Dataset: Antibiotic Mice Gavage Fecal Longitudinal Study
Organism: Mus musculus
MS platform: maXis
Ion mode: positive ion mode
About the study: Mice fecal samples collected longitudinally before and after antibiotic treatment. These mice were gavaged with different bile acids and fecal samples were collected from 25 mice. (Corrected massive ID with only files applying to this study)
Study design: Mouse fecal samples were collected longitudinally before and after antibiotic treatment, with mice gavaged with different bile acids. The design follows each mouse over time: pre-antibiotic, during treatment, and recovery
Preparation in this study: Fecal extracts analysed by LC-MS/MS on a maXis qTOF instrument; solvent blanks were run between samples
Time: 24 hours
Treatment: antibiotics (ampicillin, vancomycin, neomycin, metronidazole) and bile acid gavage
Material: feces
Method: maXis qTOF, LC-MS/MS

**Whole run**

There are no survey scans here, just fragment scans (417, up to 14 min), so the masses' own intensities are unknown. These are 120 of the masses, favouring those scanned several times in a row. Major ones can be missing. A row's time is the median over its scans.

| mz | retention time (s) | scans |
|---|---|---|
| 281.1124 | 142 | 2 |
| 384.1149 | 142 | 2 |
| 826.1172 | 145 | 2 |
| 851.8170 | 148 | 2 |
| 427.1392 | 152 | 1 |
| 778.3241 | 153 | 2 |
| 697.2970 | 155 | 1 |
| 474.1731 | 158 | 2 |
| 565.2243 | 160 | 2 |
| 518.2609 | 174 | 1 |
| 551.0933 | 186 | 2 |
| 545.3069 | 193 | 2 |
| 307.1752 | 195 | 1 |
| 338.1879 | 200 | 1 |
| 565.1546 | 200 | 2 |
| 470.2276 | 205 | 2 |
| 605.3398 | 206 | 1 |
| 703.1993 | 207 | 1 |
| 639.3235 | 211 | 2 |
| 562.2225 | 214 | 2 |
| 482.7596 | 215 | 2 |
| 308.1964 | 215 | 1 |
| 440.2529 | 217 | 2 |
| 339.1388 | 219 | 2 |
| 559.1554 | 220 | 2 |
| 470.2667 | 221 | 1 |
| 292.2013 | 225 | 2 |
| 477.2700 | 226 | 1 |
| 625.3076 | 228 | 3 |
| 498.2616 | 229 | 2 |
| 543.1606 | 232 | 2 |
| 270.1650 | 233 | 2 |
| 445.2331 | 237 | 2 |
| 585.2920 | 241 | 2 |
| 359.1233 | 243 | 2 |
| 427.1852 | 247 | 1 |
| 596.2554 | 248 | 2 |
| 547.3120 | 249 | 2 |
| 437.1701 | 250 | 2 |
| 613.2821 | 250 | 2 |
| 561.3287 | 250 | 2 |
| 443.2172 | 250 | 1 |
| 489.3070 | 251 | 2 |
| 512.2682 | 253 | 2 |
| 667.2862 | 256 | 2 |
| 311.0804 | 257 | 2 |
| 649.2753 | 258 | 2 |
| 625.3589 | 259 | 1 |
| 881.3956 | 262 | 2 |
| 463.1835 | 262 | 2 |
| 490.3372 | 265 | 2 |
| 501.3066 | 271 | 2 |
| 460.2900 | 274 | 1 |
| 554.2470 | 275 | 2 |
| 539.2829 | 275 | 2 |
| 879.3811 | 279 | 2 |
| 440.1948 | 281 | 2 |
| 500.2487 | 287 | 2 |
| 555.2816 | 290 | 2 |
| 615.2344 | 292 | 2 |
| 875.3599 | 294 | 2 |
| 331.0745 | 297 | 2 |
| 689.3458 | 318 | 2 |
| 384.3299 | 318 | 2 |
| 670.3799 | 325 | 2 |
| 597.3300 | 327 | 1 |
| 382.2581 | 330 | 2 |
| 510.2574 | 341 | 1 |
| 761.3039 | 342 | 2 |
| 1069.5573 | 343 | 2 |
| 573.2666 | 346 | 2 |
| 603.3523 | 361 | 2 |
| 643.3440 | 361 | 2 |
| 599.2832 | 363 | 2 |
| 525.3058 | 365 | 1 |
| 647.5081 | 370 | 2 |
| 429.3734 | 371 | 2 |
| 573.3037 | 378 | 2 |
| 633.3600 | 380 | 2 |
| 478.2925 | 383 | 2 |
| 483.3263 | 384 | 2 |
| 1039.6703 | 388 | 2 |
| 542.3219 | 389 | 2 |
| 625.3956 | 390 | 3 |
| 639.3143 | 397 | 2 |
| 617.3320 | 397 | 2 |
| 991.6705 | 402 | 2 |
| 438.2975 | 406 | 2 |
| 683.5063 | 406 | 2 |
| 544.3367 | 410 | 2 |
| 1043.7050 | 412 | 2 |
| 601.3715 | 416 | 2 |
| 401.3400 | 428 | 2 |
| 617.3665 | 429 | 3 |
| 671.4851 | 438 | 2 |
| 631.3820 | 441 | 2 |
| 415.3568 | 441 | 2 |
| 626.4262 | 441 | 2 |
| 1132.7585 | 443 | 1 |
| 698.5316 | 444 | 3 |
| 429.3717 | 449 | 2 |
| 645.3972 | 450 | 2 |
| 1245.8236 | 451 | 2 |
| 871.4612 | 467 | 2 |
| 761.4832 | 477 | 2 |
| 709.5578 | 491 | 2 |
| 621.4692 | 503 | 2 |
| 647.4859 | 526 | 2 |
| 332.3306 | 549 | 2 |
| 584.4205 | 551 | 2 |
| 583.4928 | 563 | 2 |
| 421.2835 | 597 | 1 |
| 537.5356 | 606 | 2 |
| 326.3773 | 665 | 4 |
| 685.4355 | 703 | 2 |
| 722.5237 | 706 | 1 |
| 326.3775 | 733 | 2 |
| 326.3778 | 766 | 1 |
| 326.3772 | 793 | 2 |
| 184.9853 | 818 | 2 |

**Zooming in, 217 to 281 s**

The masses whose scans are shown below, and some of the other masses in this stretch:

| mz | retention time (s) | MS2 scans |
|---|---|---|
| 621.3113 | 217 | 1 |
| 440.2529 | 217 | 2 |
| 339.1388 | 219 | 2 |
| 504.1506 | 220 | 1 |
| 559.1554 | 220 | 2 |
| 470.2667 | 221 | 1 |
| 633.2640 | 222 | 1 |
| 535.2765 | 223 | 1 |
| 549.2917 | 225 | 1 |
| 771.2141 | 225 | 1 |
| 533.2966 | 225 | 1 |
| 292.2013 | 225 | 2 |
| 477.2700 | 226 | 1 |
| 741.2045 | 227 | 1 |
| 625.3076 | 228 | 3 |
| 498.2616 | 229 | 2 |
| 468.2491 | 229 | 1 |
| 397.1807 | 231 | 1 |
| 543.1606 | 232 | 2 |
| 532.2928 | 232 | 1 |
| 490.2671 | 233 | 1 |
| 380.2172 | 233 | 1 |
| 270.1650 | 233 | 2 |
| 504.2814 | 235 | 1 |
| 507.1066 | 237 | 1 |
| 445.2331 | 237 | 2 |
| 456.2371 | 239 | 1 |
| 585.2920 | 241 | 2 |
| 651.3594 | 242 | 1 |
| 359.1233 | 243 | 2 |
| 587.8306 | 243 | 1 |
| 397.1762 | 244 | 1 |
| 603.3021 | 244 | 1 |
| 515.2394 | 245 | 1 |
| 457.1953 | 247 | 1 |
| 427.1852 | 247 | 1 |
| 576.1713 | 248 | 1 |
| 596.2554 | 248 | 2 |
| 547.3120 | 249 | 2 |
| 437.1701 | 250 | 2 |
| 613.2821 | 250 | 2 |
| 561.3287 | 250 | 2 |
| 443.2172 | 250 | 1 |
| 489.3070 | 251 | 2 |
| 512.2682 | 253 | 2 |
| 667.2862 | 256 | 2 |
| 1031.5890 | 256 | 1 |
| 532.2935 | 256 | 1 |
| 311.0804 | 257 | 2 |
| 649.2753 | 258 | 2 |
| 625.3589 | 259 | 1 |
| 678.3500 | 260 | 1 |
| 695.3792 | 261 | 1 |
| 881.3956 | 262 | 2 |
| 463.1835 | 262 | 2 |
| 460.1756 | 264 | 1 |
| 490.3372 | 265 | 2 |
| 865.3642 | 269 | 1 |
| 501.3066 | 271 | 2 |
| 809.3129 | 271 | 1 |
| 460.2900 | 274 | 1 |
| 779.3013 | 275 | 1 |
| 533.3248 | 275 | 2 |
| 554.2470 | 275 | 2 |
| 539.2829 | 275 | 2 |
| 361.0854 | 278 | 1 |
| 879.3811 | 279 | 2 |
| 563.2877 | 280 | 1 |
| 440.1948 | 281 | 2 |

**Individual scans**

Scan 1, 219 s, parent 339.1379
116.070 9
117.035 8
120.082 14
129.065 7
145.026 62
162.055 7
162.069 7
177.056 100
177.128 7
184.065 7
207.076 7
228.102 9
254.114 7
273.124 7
By mass alone: 129.065 C5H9N2O2+, 116.070 C5H10NO2+.

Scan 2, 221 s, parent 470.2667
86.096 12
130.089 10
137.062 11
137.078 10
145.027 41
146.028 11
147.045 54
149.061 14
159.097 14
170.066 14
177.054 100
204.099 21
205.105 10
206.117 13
By mass alone: 86.096 C5H12N+.

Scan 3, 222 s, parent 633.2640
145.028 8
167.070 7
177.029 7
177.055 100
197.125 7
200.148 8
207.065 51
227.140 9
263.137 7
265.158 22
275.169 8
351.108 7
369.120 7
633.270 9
C31H41N2O12+; most likely C31H40N2O12 as [M+H]+. No structure assigned. A better scan would help confirm this. Estimated probability 0.90.
Peak formulas, by exact mass: 145.028: C9H5O2+; 167.070: C9H11O3+; 177.029: C8H5N2O3+; 177.055: C10H9O3+; 207.065: C11H11O4+; 263.137: C14H19N2O3+; 265.158: C19H21O+; 351.108: C17H19O8+; 633.270: C31H41N2O12+ (precursor)

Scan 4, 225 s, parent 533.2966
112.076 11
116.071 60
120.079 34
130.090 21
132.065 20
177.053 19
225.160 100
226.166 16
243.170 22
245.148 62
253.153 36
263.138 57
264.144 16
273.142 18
C27H41N4O7+; most likely C27H40N4O7 as [M+H]+. No structure assigned. Estimated probability 0.71.
Peak formulas, by exact mass: 112.076: C6H10NO+; 116.071: C5H10NO2+; 132.065: C5H10NO3+; 177.053: C8H7N3O2+•; 225.160: C12H21N2O2+; 243.170: C12H23N2O3+; 245.148: C11H21N2O4+; 253.153: C13H21N2O3+; 263.138: C14H19N2O3+; 264.144: C11H22NO6+

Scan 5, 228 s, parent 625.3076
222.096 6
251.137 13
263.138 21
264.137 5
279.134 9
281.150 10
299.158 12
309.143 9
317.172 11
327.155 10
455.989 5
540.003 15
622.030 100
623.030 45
C29H45N4O11+; most likely C29H44N4O11 as [M+H]+. No structure assigned. Much of the strong signal is not assigned to this ion.

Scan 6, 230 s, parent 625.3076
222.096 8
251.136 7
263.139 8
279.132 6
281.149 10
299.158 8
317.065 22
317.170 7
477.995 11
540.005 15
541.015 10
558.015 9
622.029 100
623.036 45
C29H45N4O11+; most likely C29H44N4O11 as [M+H]+. No structure assigned. Much of the strong signal is not assigned to this ion.

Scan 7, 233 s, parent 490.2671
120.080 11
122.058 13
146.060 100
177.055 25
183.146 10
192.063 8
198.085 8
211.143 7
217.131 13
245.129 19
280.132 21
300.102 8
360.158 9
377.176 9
C24H36N5O6+; most likely C24H35N5O6 as [M+H]+. No structure assigned. A better scan would help confirm this. Estimated probability 0.85.
Peak formulas, by exact mass: 120.080: C8H10N+; 146.060: C9H8NO+; 177.055: C10H9O3+; 245.129: C14H17N2O2+; 280.132: C18H18NO2+

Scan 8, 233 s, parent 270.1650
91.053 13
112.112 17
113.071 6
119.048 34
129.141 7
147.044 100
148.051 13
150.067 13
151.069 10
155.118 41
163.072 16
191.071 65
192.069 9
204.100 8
By mass alone: 155.118 C8H15N2O+, 113.071 C5H9N2O+, 112.112 C7H14N+.

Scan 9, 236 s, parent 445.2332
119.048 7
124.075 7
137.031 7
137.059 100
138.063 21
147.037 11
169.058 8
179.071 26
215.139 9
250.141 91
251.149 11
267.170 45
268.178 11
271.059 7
Tentatively JBIR-94, COc1cc(CCC(=O)NCCCCNC(=O)CCc2ccc(O)c(OC)c2)ccc1O (C24H32N2O6, [M+H]+). Estimated probability 0.57. Likely class: Phenols.
Candidates for C24H32N2O6 [M+H]+, with the chance of each: JBIR-94, COc1cc(CCC(=O)NCCCCNC(=O)CCc2ccc(O)c(OC)c2)ccc1O (57%); COc1ccc(CCC(=O)NCCCCNC(=O)CCc2ccc(OC)c(O)c2)cc1O (in silico) (3%); none of these (40%)
Peak formulas, by exact mass: 119.048: C8H7O+; 124.075: C7H10NO+; 137.059: C8H9O2+; 179.071: C10H11O3+; 215.139: C10H19N2O3+; 251.149: C11H23O6+; 267.170: C14H23N2O3+; 268.178: C14H24N2O3+•; 271.059: C15H11O5+

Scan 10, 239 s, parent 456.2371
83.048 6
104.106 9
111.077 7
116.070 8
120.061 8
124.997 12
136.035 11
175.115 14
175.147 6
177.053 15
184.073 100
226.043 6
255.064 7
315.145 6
A weak lead: LPC 11:1;O2, C19H38NO9P, [M+H]+. A better scan would help confirm this. Estimated probability 0.67.
Peak formulas, by exact mass: 83.048: C5H7O+; 104.106: C5H14NO+; 116.070: C5H10NO2+; 177.053: C10H9O3+; 184.073: C5H15NO4P+; 255.064: C8H16O7P+

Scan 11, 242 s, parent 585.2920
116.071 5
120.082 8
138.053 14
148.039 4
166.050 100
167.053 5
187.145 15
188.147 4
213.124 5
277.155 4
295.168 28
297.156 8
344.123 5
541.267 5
Ion formula probably C30H41N4O8+. Another ion of the same compound would help confirm this. Estimated probability 0.52.
Peak formulas, by exact mass: 116.071: C5H10NO2+; 138.053: C5H6N4O+•; 148.039: C8H6NO2+; 166.050: C8H8NO3+; 213.124: C10H17N2O3+; 295.168: C20H23O2+; 297.156: C13H21N4O4+; 344.123: C17H18N3O5+; 541.267: C28H37N4O7+ (loss of C2H4O)

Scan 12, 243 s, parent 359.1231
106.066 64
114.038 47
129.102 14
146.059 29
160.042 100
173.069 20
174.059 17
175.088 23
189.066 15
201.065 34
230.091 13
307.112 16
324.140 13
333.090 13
By mass alone: 106.066 C7H8N+.

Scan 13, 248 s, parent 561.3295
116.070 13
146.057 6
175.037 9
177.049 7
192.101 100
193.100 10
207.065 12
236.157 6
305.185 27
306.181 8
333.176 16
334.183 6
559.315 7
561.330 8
C29H45N4O7+; most likely C29H44N4O7 as [M+H]+. No structure assigned. A better scan would help confirm this. Estimated probability 0.84.
Peak formulas, by exact mass: 116.070: C5H10NO2+; 193.100: C15H13+; 305.185: C17H25N2O3+; 306.181: C16H24N3O3+; 333.176: C13H25N4O6+; 561.330: C29H45N4O7+ (precursor)

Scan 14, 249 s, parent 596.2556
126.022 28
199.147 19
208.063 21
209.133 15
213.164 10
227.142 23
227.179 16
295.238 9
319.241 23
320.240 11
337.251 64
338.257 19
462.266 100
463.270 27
[M+H]+ of C26H45NO10S2; a weak lead is 3-Sulfocholyltaurine, CC(CCC(=O)NCCS(=O)(=O)O)C1CCC2C3C(O)CC4CC(OS(=O)(=O)O)CCC4(C)C3CC(O)C12C or something close to it. Estimated probability 0.52. Likely class: Steroids and steroid derivatives.
Candidates for C26H45NO10S2 [M+H]+, with the chance of each: 3-Sulfocholyltaurine, CC(CCC(=O)NCCS(=O)(=O)O)C1CCC2C3C(O)CC4CC(OS(=O)(=O)O)CCC4(C)C3CC(O)C12C (40%); CC(CCC(=O)NCCS(=O)(=O)O)C1CCC2C3C(OS(=O)(=O)O)CC4CC(O)CCC4(C)C3CC(O)C12C (13%); CC(CCC(=O)NCCS(=O)(=O)O)C1CCC2C3C(OS(=O)(=O)O)C(O)C4CC(O)CCC4(C)C3CCC12C (6%); none of these (41%)
Peak formulas, by exact mass: 126.022: C2H8NO3S+; 199.147: C15H19+; 208.063: C7H14NO4S+; 209.133: C16H17+; 213.164: C16H21+; 227.142: C16H19O+; 227.179: C17H23+; 319.241: C24H31+; 320.240: C20H34NS+; 337.251: C24H33O+

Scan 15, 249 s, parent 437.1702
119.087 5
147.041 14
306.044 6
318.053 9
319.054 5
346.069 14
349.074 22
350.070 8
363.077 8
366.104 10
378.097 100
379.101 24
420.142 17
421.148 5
Losses from the precursor: NH3 to 420.142, C3H9N to 378.097.

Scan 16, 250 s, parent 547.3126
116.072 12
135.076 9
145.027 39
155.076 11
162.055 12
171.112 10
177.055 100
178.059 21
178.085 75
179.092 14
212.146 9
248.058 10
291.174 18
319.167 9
C28H43N4O7+; most likely C28H42N4O7 as [M+H]+. No structure assigned. A better scan would help confirm this. Estimated probability 0.75.
Peak formulas, by exact mass: 135.076: C4H11N2O3+; 145.027: C9H5O2+; 162.055: C9H8NO2+; 171.112: C8H15N2O2+; 177.055: C10H9O3+; 291.174: C21H23O+

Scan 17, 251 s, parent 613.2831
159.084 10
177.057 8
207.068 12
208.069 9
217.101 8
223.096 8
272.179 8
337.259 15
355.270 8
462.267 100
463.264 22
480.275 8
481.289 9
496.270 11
Ion formula probably C26H49N2O10S2+. Estimated probability 0.56.
Candidates for C26H45NO10S2 [M+NH4]+, with the chance of each: 3-Sulfocholyltaurine, CC(CCC(=O)NCCS(=O)(=O)O)C1CCC2C3C(O)CC4CC(OS(=O)(=O)O)CCC4(C)C3CC(O)C12C (39%); none of these (61%)
Peak formulas, by exact mass: 159.084: C8H15OS+; 207.068: C8H15O4S+; 223.096: C12H15O4+; 337.259: C17H37O6+; 481.289: C25H41N2O7+

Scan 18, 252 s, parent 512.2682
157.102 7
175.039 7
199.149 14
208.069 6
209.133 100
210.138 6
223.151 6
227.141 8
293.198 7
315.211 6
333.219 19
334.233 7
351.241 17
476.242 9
Composition C26H42NO7S+; not identified further. A better scan would help confirm this. Estimated probability 0.93.
Peak formulas, by exact mass: 175.039: C10H7O3+; 209.133: C16H17+; 223.151: C14H23S+; 315.211: C24H27+; 333.219: C24H29O+

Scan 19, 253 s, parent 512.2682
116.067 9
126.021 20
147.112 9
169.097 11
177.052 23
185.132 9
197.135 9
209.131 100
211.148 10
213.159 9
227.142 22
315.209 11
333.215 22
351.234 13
Ion formula probably C26H42NO7S+. Estimated probability 0.52.
Peak formulas, by exact mass: 126.021: C2H8NO3S+; 185.132: C14H17+; 197.135: C12H21S+; 209.131: C16H17+; 211.148: C16H19+; 227.142: C16H19O+; 315.209: C24H27+; 351.234: C21H35O2S+

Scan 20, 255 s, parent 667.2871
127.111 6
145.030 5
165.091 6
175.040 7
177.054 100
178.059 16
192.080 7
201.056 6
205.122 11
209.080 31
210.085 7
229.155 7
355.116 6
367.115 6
Ion formula probably C35H43N2O11+. A better scan would help confirm this. Estimated probability 0.74.
Peak formulas, by exact mass: 127.111: C8H15O+; 165.091: C10H13O2+; 177.054: C10H9O3+; 192.080: C14H10N+; 201.056: C12H9O3+; 205.122: C13H17O2+; 209.080: C11H13O4+; 229.155: C11H21N2O3+; 355.116: C20H19O6+

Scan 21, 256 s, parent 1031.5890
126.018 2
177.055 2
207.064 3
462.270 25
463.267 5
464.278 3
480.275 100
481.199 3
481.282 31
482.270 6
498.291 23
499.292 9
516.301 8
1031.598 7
Composition C52H91N2O14S2+; not identified further. Estimated probability 1.00. Likely class: Steroids and steroid derivatives.

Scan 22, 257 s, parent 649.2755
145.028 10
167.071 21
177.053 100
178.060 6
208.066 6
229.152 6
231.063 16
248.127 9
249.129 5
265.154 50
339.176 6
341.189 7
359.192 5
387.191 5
C35H41N2O10+; most likely C35H40N2O10 as [M+H]+. No structure assigned. A better scan would help confirm this. Estimated probability 0.76.
Peak formulas, by exact mass: 145.028: C9H5O2+; 177.053: C10H9O3+; 248.127: C14H18NO3+; 249.129: C18H17O+; 265.154: C14H21N2O3+; 339.176: C13H27N2O8+; 341.189: C25H25O+; 387.191: C21H27N2O5+

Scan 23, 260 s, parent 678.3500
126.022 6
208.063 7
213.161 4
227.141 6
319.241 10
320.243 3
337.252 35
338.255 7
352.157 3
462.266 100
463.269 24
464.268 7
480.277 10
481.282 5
C32H56NO12S+; most likely C32H55NO12S as [M+H]+. No structure assigned. Estimated probability 0.95. Likely class: Steroids and steroid derivatives.
Candidates for C32H55NO12S [M+H]+, with the chance of each: CC(CCC(=O)NCCS(=O)(=O)O)C1CCC2C3C(O)CC4CC(OC5OC(CO)C(O)C(O)C5O)CCC4(C)C3CC(O)C12C (43%); none of these (57%)
Peak formulas, by exact mass: 126.022: C2H8NO3S+; 208.063: C7H14NO4S+; 319.241: C24H31+; 337.252: C24H33O+

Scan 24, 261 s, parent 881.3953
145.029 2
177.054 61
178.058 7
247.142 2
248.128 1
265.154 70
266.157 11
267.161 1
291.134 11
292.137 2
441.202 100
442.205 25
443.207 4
Composition C48H57N4O12+; not identified further. Estimated probability 0.97.
Peak formulas, by exact mass: 177.054: C10H9O3+; 265.154: C14H21N2O3+; 291.134: C15H19N2O4+; 441.202: C24H29N2O6+

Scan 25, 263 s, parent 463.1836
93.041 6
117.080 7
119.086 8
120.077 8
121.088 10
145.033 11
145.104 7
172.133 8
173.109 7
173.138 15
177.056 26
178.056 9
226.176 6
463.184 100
Ion formula probably C24H28N2NaO6+. Another ion of the same compound would help confirm this.

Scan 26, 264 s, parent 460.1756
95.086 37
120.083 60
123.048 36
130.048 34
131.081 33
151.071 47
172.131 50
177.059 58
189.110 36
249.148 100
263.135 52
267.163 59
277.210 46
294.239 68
By mass alone: 131.081 C5H11N2O2+, 95.086 C7H11+.

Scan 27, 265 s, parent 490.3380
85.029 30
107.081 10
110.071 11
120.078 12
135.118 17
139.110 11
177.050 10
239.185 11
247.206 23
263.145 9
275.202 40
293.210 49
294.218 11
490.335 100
By mass alone: 110.071 C5H8N3+, 107.081 C3H11N2O2+, 85.029 C4H5O2+. Commonly read as 110.071 (histidine immonium), though other structures fit.

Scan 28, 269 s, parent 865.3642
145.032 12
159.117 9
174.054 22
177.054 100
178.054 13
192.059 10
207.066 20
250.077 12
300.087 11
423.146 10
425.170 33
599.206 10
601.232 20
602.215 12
C47H53N4O12+; most likely C47H52N4O12 as [M+H]+. No structure assigned. A better scan would help confirm this. Estimated probability 0.86.
Peak formulas, by exact mass: 159.117: C12H15+; 174.054: C10H8NO2+; 177.054: C10H9O3+; 300.087: C16H14NO5+; 425.170: C23H25N2O6+; 599.206: C38H31O7+; 601.232: C37H33N2O6+

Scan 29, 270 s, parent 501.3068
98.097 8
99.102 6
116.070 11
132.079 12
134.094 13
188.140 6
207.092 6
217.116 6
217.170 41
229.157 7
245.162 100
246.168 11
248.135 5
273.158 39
C27H41N4O5+; most likely C27H40N4O5 as [M+H]+. No structure assigned. A better scan would help confirm this. Estimated probability 0.72.
Peak formulas, by exact mass: 98.097: C6H12N+; 116.070: C5H10NO2+; 207.092: C14H11N2+; 217.170: C14H21N2+; 273.158: C16H21N2O2+

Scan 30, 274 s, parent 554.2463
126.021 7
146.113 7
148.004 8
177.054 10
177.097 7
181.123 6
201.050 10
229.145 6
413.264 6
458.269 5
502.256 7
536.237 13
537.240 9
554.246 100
Losses from the precursor: H2O to 536.237. Ranked ion formulas (unconfirmed): C30H37FN3O4S+, score 0.10.

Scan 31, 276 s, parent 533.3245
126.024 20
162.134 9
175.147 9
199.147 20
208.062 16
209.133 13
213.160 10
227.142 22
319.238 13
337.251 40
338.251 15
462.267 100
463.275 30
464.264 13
Tentative: Taurocholic acid (C26H45NO7S, [M+NH4]+), N(CCS(=O)(=O)O)C(=O)CCC(C)C1CCC2C3C(O)CC4CC(O)CCC4(C)C3CC(O)C12C, or a close isomer. Belongs to Lipids and lipid-like molecules > Steroids and steroid derivatives.
Peak formulas, by exact mass: 126.024: C5H6N2S+•; 199.147: C15H19+; 208.062: C13H8N2O+•; 209.133: C16H17+; 213.160: C11H21N2O2+; 227.142: C16H19O+; 319.238: C19H31N2O2+; 462.267: C26H40NO4S+

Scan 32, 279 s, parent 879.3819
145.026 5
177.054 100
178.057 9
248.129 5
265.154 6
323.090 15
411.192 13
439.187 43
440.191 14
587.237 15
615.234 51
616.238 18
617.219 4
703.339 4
C48H55N4O12+; most likely C48H54N4O12 as [M+H]+. No structure assigned. Estimated probability 0.73.
Peak formulas, by exact mass: 177.054: C10H9O3+; 265.154: C14H21N2O3+; 323.090: C19H15O5+; 411.192: C23H27N2O5+; 617.219: C38H33O8+

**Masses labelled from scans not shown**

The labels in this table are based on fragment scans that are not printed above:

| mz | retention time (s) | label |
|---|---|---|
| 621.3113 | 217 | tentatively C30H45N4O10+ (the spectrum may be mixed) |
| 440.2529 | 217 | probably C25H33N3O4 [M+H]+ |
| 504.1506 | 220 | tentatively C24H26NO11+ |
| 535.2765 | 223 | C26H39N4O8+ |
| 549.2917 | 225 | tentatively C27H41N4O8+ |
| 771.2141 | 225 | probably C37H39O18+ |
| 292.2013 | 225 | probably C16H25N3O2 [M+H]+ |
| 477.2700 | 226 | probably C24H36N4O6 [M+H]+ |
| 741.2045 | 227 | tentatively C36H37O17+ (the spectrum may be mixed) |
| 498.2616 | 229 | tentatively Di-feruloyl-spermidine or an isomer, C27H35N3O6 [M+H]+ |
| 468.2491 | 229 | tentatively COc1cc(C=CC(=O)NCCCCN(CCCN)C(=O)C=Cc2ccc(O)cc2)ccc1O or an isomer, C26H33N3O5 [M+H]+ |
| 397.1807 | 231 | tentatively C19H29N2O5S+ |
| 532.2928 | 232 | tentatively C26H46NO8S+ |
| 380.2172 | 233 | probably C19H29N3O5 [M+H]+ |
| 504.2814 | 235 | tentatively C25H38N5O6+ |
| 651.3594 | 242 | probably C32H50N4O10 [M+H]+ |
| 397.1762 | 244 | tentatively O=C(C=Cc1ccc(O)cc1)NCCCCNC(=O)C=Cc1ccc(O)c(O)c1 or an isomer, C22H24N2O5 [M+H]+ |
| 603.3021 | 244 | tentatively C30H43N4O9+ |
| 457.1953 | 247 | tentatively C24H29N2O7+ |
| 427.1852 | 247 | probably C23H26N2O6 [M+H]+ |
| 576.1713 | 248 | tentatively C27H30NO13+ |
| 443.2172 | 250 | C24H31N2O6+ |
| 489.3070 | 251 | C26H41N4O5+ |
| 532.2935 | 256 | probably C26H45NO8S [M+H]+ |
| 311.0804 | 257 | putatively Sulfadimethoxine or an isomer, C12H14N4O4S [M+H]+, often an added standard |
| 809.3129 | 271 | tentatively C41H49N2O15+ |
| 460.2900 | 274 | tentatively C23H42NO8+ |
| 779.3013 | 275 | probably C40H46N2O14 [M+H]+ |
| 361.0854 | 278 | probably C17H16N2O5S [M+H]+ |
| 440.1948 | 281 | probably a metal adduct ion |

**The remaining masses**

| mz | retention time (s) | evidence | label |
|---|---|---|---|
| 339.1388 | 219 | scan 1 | unknown |
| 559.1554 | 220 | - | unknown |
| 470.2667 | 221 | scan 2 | unknown |
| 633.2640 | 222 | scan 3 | probably C31H40N2O12 [M+H]+ |
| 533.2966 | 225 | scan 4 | probably C27H40N4O7 [M+H]+ |
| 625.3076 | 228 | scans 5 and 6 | probably C29H44N4O11 [M+H]+ (the spectrum may be mixed) |
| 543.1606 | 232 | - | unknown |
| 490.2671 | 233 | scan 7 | probably C24H35N5O6 [M+H]+ |
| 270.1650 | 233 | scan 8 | unknown |
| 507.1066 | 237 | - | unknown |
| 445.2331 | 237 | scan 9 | tentatively JBIR-94, C24H32N2O6 [M+H]+ |
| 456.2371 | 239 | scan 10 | tentatively LPC 11:1;O2, C19H38NO9P [M+H]+ |
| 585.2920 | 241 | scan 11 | tentatively C30H41N4O8+ |
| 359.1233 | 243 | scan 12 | unknown |
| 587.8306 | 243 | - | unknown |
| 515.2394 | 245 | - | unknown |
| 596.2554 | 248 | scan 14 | tentatively 3-Sulfocholyltaurine or an isomer, C26H45NO10S2 [M+H]+ |
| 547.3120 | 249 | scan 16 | probably C28H42N4O7 [M+H]+ |
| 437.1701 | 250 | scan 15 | unknown |
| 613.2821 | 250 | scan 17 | tentatively C26H49N2O10S2+ |
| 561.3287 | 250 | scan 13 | probably C29H44N4O7 [M+H]+ |
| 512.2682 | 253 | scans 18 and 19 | probably C26H42NO7S+ |
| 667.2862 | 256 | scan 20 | tentatively C35H43N2O11+ |
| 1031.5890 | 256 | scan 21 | C52H91N2O14S2+ |
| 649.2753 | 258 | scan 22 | probably C35H40N2O10 [M+H]+ |
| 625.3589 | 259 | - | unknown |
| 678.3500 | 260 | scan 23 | probably C32H55NO12S [M+H]+ |
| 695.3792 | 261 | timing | probably [M+NH4]+ of the molecule that gives 678.3500 (C32H55NO12S) |
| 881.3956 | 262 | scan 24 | C48H57N4O12+ |
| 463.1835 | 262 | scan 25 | tentatively C24H28N2NaO6+ |
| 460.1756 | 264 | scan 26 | unknown |
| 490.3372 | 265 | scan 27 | unknown |
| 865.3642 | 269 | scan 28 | probably C47H52N4O12 [M+H]+ |
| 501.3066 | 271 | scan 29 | probably C27H40N4O5 [M+H]+ |
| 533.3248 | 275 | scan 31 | tentatively Taurocholic acid or an isomer, C26H45NO7S [M+NH4]+ |
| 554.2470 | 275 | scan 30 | unknown |
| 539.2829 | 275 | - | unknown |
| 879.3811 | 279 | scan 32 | probably C48H54N4O12 [M+H]+ |
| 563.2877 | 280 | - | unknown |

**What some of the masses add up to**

- At 260 s, 2 masses probably come from one molecule, C32H55NO12S: 678.3500 [M+H]+ and 695.3792 [M+NH4]+.